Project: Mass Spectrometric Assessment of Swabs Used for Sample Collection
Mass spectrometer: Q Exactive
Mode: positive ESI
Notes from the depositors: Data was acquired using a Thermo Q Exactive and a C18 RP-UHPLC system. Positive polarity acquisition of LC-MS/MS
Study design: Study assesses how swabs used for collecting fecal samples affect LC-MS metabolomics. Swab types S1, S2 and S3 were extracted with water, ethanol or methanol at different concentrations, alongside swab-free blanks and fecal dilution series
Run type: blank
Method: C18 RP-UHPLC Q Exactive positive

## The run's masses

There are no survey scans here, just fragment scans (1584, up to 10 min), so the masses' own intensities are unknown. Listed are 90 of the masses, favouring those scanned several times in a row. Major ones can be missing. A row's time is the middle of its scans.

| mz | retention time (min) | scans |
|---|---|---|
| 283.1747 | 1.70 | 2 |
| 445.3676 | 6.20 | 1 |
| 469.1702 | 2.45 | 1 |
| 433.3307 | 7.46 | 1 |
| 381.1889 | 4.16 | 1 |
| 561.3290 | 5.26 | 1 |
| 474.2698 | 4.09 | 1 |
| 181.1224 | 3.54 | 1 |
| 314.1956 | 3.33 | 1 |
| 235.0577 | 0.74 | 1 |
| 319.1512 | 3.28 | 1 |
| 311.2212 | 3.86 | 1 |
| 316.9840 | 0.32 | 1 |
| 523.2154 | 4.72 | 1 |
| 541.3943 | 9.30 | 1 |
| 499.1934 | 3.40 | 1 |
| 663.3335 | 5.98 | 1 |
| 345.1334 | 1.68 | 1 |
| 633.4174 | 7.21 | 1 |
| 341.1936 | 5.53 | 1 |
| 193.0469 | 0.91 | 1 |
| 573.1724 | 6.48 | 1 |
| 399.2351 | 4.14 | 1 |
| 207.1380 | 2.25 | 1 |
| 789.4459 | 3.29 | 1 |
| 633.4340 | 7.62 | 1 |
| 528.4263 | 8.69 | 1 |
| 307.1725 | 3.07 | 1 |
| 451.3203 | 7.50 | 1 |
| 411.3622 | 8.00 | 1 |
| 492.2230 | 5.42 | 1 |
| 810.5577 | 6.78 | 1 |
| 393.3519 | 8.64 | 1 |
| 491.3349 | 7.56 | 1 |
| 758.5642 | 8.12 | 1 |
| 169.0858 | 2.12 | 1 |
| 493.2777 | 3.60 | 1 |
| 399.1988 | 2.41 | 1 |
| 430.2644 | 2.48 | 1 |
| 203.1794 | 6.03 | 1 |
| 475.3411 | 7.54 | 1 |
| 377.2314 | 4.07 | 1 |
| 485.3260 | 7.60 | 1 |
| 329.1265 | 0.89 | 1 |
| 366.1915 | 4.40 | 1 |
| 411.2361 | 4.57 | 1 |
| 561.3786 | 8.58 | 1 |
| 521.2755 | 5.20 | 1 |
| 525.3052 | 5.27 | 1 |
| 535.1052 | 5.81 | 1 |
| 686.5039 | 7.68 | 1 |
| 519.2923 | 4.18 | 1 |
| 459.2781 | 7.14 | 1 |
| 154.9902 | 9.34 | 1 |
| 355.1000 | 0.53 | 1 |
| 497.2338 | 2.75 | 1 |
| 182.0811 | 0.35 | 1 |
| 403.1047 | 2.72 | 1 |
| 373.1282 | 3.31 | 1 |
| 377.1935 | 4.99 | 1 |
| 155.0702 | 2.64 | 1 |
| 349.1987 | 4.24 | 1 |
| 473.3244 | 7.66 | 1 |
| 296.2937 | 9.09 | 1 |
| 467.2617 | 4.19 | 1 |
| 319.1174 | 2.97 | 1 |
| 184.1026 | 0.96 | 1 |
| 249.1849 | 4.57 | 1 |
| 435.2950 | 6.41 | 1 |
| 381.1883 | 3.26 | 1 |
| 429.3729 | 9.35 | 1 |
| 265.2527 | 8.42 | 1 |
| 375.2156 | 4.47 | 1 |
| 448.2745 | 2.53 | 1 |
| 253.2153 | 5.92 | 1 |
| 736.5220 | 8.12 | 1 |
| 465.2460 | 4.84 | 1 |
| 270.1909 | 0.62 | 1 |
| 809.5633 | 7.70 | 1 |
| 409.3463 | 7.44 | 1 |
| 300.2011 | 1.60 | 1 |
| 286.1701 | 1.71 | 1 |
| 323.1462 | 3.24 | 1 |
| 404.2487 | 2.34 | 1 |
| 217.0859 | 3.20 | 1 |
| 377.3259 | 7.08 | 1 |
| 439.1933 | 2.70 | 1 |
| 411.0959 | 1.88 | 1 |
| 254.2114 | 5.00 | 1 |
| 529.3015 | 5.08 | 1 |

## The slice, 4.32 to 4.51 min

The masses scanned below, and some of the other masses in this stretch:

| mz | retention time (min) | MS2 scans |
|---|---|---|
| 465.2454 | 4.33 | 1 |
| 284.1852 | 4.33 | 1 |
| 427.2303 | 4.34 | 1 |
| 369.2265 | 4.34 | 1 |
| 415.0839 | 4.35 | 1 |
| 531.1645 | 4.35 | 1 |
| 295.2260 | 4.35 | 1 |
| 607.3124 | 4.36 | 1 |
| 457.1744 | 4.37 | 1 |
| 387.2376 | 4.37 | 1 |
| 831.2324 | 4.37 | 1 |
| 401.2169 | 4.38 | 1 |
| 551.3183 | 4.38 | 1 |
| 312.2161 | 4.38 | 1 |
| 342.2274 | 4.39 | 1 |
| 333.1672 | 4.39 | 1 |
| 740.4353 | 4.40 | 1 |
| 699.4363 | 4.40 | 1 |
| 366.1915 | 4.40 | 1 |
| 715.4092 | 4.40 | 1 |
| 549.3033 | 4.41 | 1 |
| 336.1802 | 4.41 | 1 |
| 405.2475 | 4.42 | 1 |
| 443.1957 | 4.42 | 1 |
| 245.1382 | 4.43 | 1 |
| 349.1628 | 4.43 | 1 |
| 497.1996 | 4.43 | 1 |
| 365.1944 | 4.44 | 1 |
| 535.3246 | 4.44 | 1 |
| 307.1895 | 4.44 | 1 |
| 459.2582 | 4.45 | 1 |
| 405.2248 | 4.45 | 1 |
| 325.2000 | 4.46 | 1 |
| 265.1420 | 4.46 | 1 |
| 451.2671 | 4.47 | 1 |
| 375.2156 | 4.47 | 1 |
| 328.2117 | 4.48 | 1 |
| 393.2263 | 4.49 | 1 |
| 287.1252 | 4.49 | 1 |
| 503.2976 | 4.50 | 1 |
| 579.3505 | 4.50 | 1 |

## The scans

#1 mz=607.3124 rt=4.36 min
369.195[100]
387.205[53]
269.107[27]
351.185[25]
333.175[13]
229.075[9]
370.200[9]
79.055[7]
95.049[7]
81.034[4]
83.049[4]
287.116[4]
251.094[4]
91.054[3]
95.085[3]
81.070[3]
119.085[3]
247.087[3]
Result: Best ion formula, uncertain: C33H43N4O7+. This scan alone may not settle the call. (p = 0.59).
Peaks:
- 387.205 = C25H27N2O2+
- 369.195 = C25H25N2O+
- 351.185 = C25H23N2+
- 269.107 = C19H13N2+
- 229.075 = C16H9N2+
- 95.049 = C6H7O+
- 81.034 = C5H5O+
- 79.055 = C6H7+

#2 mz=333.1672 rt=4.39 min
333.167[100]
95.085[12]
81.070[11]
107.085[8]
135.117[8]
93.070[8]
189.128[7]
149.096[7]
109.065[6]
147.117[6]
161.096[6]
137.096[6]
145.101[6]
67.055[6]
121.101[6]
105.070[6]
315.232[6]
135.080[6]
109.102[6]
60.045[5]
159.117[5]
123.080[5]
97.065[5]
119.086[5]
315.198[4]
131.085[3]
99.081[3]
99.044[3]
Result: Best ion formula, uncertain: C17H26NaO5+. (p = 0.56).
Peaks:
- 333.167 = C17H26NaO5+ (precursor)
- 189.128 = C13H17O+
- 161.096 = C11H13O+
- 159.117 = C12H15+
- 149.096 = C10H13O+
- 147.117 = C11H15+
- 145.101 = C11H13+
- 137.096 = C9H13O+
- 135.117 = C10H15+
- 135.080 = C9H11O+
- 131.085 = C10H11+
- 123.080 = C8H11O+
- 121.101 = C9H13+
- 119.086 = C9H11+
- 109.102 = C8H13+
- 109.065 = C7H9O+
- 107.085 = C8H11+
- 105.070 = C8H9+
- 99.081 = C6H11O+
- 99.044 = C5H7O2+
- 97.065 = C6H9O+
- 95.085 = C7H11+
- 93.070 = C7H9+
- 81.070 = C6H9+
- 67.055 = C5H7+

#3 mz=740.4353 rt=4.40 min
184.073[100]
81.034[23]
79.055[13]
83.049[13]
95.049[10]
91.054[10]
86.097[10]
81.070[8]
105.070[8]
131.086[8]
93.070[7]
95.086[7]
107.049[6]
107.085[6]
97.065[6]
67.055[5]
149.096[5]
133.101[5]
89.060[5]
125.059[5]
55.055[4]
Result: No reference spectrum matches. Ranked ion formulas (unconfirmed): C42H62NO10+, score 0.33. Fragments with one fitting formula: 131.086 C10H11+, 107.085 C8H11+, 107.049 C7H7O+, 105.070 C8H9+, 97.065 C6H9O+, 95.086 C7H11+, 95.049 C6H7O+, 93.070 C7H9+, 91.054 C7H7+, 86.097 C5H12N+, 83.049 C5H7O+, 81.070 C6H9+, 81.034 C5H5O+, 79.055 C6H7+, 67.055 C5H7+.

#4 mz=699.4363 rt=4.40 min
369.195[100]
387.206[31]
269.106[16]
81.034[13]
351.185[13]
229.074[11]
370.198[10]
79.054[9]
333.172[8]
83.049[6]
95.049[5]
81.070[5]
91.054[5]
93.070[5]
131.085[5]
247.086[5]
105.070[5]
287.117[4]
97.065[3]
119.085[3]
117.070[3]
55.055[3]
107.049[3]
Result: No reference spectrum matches. No formula scored well. Fragments with one fitting formula: 95.049 C6H7O+, 93.070 C7H9+, 91.054 C7H7+, 83.049 C5H7O+, 81.070 C6H9+, 81.034 C5H5O+, 79.054 C6H7+.

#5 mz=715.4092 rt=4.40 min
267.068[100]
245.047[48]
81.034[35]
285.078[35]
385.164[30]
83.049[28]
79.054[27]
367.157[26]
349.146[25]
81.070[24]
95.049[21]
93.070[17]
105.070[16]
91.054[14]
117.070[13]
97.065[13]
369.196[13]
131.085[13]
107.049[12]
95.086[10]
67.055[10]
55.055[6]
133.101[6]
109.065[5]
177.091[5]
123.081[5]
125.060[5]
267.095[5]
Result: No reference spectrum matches. No formula scored well. Fragments with one fitting formula: 133.101 C10H13+, 131.085 C10H11+, 123.081 C8H11O+, 117.070 C9H9+, 109.065 C7H9O+, 107.049 C7H7O+, 105.070 C8H9+, 97.065 C6H9O+, 95.086 C7H11+, 95.049 C6H7O+, 93.070 C7H9+, 91.054 C7H7+, 83.049 C5H7O+, 81.070 C6H9+, 81.034 C5H5O+, 79.054 C6H7+, 67.055 C5H7+, 55.055 C4H7+.

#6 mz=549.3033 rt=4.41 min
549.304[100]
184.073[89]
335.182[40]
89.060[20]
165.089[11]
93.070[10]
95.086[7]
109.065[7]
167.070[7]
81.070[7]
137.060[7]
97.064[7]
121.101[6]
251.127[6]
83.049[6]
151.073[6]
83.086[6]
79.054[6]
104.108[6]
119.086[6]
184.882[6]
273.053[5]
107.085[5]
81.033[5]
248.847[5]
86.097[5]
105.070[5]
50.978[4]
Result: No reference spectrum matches. Ranked ion formulas (unconfirmed): C28H46NaO9+, score 0.11. Fragments with one fitting formula: 121.101 C9H13+, 119.086 C9H11+, 109.065 C7H9O+, 107.085 C8H11+, 105.070 C8H9+, 104.108 C5H14NO+, 95.086 C7H11+, 93.070 C7H9+, 89.060 C4H9O2+, 86.097 C5H12N+, 83.086 C6H11+, 83.049 C5H7O+, 81.070 C6H9+, 81.033 C5H5O+, 79.054 C6H7+. Possible markers: 89.060 (polyethylene glycol unit).

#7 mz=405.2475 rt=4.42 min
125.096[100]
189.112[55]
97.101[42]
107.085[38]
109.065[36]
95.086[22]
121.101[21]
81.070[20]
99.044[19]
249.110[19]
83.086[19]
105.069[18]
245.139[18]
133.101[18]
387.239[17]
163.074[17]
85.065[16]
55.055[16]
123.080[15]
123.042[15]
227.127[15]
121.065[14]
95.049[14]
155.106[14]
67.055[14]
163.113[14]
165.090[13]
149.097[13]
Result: Likely formula C20H36O8 ([M+H]+, ion C20H37O8+). (p = 0.77).
Peaks:
- 387.239 = C20H35O7+ (loss of H2O)
- 245.139 = C12H21O5+
- 227.127 = C12H19O4+
- 189.112 = C9H17O4+
- 165.090 = C10H13O2+
- 163.113 = C11H15O+
- 155.106 = C9H15O2+
- 149.097 = C10H13O+
- 133.101 = C10H13+
- 125.096 = C8H13O+
- 123.080 = C8H11O+
- 121.101 = C9H13+
- 121.065 = C8H9O+
- 109.065 = C7H9O+
- 107.085 = C8H11+
- 105.069 = C8H9+
- 99.044 = C5H7O2+
- 97.101 = C7H13+
- 95.086 = C7H11+
- 95.049 = C6H7O+
- 85.065 = C5H9O+
- 83.086 = C6H11+
- 81.070 = C6H9+
- 67.055 = C5H7+
- 55.055 = C4H7+

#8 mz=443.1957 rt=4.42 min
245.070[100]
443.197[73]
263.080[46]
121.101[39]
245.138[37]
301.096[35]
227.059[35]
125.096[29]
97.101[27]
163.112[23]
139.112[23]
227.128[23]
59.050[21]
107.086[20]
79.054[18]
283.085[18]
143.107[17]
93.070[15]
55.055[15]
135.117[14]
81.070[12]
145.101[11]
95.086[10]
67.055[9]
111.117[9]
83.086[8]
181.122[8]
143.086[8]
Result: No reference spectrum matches. Ranked ion formulas (unconfirmed): C19H31N4O6S+, score 0.17. Fragments with one fitting formula: 163.112 C11H15O+, 145.101 C11H13+, 143.107 C8H15O2+, 143.086 C11H11+, 139.112 C9H15O+, 135.117 C10H15+, 125.096 C8H13O+, 121.101 C9H13+, 111.117 C8H15+, 107.086 C8H11+, 97.101 C7H13+, 95.086 C7H11+, 93.070 C7H9+, 83.086 C6H11+, 81.070 C6H9+, 79.054 C6H7+, 67.055 C5H7+, 59.050 C3H7O+, 55.055 C4H7+.

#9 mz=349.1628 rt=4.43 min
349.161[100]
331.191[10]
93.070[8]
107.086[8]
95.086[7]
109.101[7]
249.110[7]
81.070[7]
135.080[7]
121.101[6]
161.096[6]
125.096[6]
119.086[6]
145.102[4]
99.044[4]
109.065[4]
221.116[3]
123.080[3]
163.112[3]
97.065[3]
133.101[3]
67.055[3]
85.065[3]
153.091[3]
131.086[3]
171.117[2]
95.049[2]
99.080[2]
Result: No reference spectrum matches. No formula scored well. Fragments with one fitting formula: 171.117 C13H15+, 163.112 C11H15O+, 153.091 C9H13O2+, 145.102 C11H13+, 135.080 C9H11O+, 133.101 C10H13+, 131.086 C10H11+, 125.096 C8H13O+, 123.080 C8H11O+, 121.101 C9H13+, 119.086 C9H11+, 109.101 C8H13+, 109.065 C7H9O+, 107.086 C8H11+, 99.044 C5H7O2+, 97.065 C6H9O+, 95.086 C7H11+, 95.049 C6H7O+, 93.070 C7H9+, 85.065 C5H9O+, 81.070 C6H9+, 67.055 C5H7+.

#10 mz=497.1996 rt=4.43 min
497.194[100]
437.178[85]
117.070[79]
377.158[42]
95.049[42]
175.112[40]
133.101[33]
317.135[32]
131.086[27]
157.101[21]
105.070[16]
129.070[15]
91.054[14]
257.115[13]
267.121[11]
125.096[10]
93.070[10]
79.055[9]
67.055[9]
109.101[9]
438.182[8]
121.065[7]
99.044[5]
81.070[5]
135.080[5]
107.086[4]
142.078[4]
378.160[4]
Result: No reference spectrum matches. Ranked ion formulas (unconfirmed): C22H34NaO11+, score 0.37. Mass differences fit C2H4O2 to 437.178. Fragments with one fitting formula: 157.101 C12H13+, 133.101 C10H13+, 131.086 C10H11+, 129.070 C10H9+, 125.096 C8H13O+, 121.065 C8H9O+, 117.070 C9H9+, 109.101 C8H13+, 107.086 C8H11+, 105.070 C8H9+, 99.044 C5H7O2+, 95.049 C6H7O+, 93.070 C7H9+, 91.054 C7H7+, 81.070 C6H9+, 79.055 C6H7+, 67.055 C5H7+. Possible markers: 91.054 (benzyl or tropylium).

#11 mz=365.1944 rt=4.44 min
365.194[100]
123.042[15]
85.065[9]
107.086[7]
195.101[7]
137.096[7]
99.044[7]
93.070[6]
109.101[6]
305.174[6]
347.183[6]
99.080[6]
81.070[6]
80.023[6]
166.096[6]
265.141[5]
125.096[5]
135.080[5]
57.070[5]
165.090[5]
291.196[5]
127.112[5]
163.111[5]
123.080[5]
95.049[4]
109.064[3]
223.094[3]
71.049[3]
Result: Best ion formula, uncertain: C18H30NaO6+. (p = 0.72).
Peaks:
- 365.194 = C18H30NaO6+ (precursor)
- 347.183 = C18H28NaO5+ (loss of H2O)
- 305.174 = C16H26NaO4+ (loss of C2H4O2)
- 291.196 = C18H27O3+
- 265.141 = C13H22NaO4+
- 223.094 = C10H16NaO4+
- 195.101 = C11H15O3+
- 165.090 = C10H13O2+
- 163.111 = C11H15O+
- 137.096 = C9H13O+
- 135.080 = C9H11O+
- 127.112 = C8H15O+
- 125.096 = C8H13O+
- 123.080 = C8H11O+
- 123.042 = C5H8NaO2+
- 109.101 = C8H13+
- 109.064 = C7H9O+
- 107.086 = C8H11+
- 99.080 = C6H11O+
- 99.044 = C5H7O2+
- 95.049 = C6H7O+
- 93.070 = C7H9+
- 85.065 = C5H9O+
- 81.070 = C6H9+
- 71.049 = C4H7O+
- 57.070 = C4H9+

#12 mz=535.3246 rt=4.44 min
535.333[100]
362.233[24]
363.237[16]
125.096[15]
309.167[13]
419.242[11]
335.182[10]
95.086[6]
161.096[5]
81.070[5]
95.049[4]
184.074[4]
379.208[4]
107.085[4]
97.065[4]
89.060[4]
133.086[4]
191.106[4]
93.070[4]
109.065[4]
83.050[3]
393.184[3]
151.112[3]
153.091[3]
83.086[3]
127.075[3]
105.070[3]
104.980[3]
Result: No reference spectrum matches. No formula scored well. Fragments with one fitting formula: 151.112 C10H15O+, 133.086 C6H13O3+, 125.096 C8H13O+, 109.065 C7H9O+, 107.085 C8H11+, 105.070 C8H9+, 97.065 C6H9O+, 95.086 C7H11+, 95.049 C6H7O+, 93.070 C7H9+, 89.060 C4H9O2+, 83.086 C6H11+, 83.050 C5H7O+, 81.070 C6H9+.

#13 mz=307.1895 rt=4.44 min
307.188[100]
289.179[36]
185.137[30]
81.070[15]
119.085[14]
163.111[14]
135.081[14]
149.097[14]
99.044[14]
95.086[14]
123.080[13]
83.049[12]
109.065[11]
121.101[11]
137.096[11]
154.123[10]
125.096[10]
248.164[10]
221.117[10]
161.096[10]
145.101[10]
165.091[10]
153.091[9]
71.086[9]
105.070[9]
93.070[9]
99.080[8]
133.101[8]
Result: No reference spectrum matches. No formula scored well. Mass differences fit H2O to 289.179. Fragments with one fitting formula: 154.123 C9H16NO+, 149.097 C10H13O+, 145.101 C11H13+, 137.096 C9H13O+, 135.081 C9H11O+, 133.101 C10H13+, 125.096 C8H13O+, 123.080 C8H11O+, 121.101 C9H13+, 119.085 C9H11+, 109.065 C7H9O+, 105.070 C8H9+, 99.080 C6H11O+, 99.044 C5H7O2+, 95.086 C7H11+, 93.070 C7H9+, 83.049 C5H7O+, 81.070 C6H9+, 71.086 C5H11+.

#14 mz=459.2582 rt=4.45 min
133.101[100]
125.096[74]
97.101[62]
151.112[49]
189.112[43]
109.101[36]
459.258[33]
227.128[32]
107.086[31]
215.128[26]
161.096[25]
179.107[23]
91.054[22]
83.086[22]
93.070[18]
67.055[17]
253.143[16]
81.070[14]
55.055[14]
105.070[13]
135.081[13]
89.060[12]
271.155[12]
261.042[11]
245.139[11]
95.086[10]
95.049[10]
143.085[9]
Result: Best ion formula, uncertain: C23H39O9+. (p = 0.83).
Peaks:
- 459.258 = C23H39O9+ (precursor)
- 271.155 = C14H23O5+
- 253.143 = C14H21O4+
- 245.139 = C12H21O5+
- 227.128 = C12H19O4+
- 215.128 = C11H19O4+
- 189.112 = C9H17O4+
- 179.107 = C11H15O2+
- 161.096 = C11H13O+
- 151.112 = C10H15O+
- 143.085 = C11H11+
- 135.081 = C9H11O+
- 133.101 = C10H13+
- 125.096 = C8H13O+
- 109.101 = C8H13+
- 107.086 = C8H11+
- 105.070 = C8H9+
- 97.101 = C7H13+
- 95.086 = C7H11+
- 95.049 = C6H7O+
- 93.070 = C7H9+
- 91.054 = C7H7+
- 89.060 = C4H9O2+
- 83.086 = C6H11+
- 81.070 = C6H9+
- 67.055 = C5H7+
- 55.055 = C4H7+

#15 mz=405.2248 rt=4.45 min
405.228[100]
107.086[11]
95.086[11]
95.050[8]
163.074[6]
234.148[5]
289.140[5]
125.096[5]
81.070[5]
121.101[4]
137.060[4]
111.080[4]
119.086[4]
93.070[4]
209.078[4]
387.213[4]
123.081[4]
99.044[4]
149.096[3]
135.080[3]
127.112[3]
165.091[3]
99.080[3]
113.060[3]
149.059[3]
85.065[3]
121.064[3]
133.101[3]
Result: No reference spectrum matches. No formula scored well. Fragments with one fitting formula: 149.096 C10H13O+, 137.060 C8H9O2+, 135.080 C9H11O+, 133.101 C10H13+, 127.112 C8H15O+, 125.096 C8H13O+, 121.101 C9H13+, 119.086 C9H11+, 113.060 C6H9O2+, 111.080 C7H11O+, 107.086 C8H11+, 99.080 C6H11O+, 99.044 C5H7O2+, 95.086 C7H11+, 95.050 C6H7O+, 93.070 C7H9+, 85.065 C5H9O+, 81.070 C6H9+.

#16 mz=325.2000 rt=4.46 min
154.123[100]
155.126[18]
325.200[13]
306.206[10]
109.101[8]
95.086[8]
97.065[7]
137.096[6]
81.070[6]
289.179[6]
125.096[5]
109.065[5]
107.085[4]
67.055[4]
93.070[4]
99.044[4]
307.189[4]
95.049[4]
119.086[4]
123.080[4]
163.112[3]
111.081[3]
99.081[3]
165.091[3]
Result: Composition C18H29O5+; not identified further. This scan alone may not settle the call. Much of the strong signal is not assigned to this ion.

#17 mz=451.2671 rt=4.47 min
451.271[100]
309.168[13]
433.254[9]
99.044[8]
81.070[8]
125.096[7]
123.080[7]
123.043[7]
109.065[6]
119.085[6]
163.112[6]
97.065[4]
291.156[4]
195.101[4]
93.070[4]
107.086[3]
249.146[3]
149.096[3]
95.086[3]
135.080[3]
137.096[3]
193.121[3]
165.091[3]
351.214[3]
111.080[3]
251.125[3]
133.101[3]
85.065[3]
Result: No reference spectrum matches. No formula scored well. Fragments with one fitting formula: 163.112 C11H15O+, 149.096 C10H13O+, 137.096 C9H13O+, 135.080 C9H11O+, 133.101 C10H13+, 125.096 C8H13O+, 123.080 C8H11O+, 119.085 C9H11+, 111.080 C7H11O+, 109.065 C7H9O+, 107.086 C8H11+, 99.044 C5H7O2+, 97.065 C6H9O+, 95.086 C7H11+, 93.070 C7H9+, 85.065 C5H9O+, 81.070 C6H9+.

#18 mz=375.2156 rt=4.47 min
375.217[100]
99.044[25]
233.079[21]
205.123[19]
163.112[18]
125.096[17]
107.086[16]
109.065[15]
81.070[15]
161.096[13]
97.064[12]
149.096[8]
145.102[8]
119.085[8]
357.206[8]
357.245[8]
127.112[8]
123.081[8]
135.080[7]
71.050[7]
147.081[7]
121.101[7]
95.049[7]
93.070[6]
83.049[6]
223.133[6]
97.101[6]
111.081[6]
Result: Best ion formula, uncertain: C20H32NaO5+. This scan alone may not settle the call. (p = 0.70).
Ranked candidates for C20H32O5 [M+Na]+:
- 0.21 Thromboxane A2, CCCCCC(O)C=CC1OC2CC(O2)C1CC=CCCCC(=O)O
- 0.03 Sterebin B, CC(=O)C=CC1C(C)(O)C(O)C(OC(C)=O)C2C(C)(C)CCCC21C
- 0.76 none of these
Peaks:
- 375.217 = C20H32NaO5+ (precursor)
- 233.079 = C11H14NaO4+
- 223.133 = C13H19O3+
- 205.123 = C13H17O2+
- 163.112 = C11H15O+
- 161.096 = C11H13O+
- 149.096 = C10H13O+
- 147.081 = C10H11O+
- 145.102 = C11H13+
- 135.080 = C9H11O+
- 127.112 = C8H15O+
- 125.096 = C8H13O+
- 123.081 = C8H11O+
- 121.101 = C9H13+
- 119.085 = C9H11+
- 111.081 = C7H11O+
- 109.065 = C7H9O+
- 107.086 = C8H11+
- 99.044 = C5H7O2+
- 97.101 = C7H13+
- 97.064 = C6H9O+
- 95.049 = C6H7O+
- 93.070 = C7H9+
- 83.049 = C5H7O+
- 81.070 = C6H9+
- 71.050 = C4H7O+

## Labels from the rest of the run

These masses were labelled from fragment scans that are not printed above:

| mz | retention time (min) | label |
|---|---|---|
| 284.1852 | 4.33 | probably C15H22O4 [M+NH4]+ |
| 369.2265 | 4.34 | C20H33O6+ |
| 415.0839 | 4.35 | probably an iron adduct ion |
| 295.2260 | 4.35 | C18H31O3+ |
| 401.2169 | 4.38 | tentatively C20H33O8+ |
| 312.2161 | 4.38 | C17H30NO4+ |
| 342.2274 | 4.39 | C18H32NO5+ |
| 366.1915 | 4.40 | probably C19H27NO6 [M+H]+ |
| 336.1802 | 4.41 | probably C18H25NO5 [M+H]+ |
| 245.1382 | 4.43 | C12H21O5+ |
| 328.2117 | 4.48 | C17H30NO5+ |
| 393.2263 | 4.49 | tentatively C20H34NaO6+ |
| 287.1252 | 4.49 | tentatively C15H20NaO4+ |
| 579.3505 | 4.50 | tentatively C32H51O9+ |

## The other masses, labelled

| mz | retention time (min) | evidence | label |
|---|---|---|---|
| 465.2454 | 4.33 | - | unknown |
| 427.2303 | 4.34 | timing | probably [M+Na]+ of the molecule that gives 405.2475 (C20H36O8) |
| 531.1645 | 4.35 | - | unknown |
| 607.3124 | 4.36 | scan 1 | tentatively C33H43N4O7+ |
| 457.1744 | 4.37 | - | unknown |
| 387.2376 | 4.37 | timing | probably [M+H-H2O]+ of the molecule that gives 405.2475 (C20H36O8) |
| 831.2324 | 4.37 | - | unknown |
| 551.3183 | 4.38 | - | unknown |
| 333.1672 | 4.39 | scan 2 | tentatively C17H26NaO5+ |
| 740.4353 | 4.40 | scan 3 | unknown |
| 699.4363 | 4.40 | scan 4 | unknown |
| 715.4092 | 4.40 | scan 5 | unknown |
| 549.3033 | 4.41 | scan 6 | unknown |
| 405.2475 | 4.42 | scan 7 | probably C20H36O8 [M+H]+ |
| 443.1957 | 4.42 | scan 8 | unknown |
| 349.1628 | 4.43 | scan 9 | unknown |
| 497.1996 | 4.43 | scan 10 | unknown |
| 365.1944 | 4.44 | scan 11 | tentatively C18H30NaO6+ |
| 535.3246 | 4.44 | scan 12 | unknown |
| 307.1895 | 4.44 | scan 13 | unknown |
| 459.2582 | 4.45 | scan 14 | tentatively C23H39O9+ |
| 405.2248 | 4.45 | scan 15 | unknown |
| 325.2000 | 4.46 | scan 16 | probably C18H29O5+ (the spectrum may be mixed) |
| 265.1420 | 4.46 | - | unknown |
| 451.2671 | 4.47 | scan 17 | unknown |
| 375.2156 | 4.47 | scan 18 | tentatively C20H32NaO5+ |
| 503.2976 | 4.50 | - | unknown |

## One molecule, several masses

- At 4.42 min, 3 masses probably come from one molecule, C20H36O8: 405.2475 [M+H]+, 427.2303 [M+Na]+ and 387.2376 [M+H-H2O]+.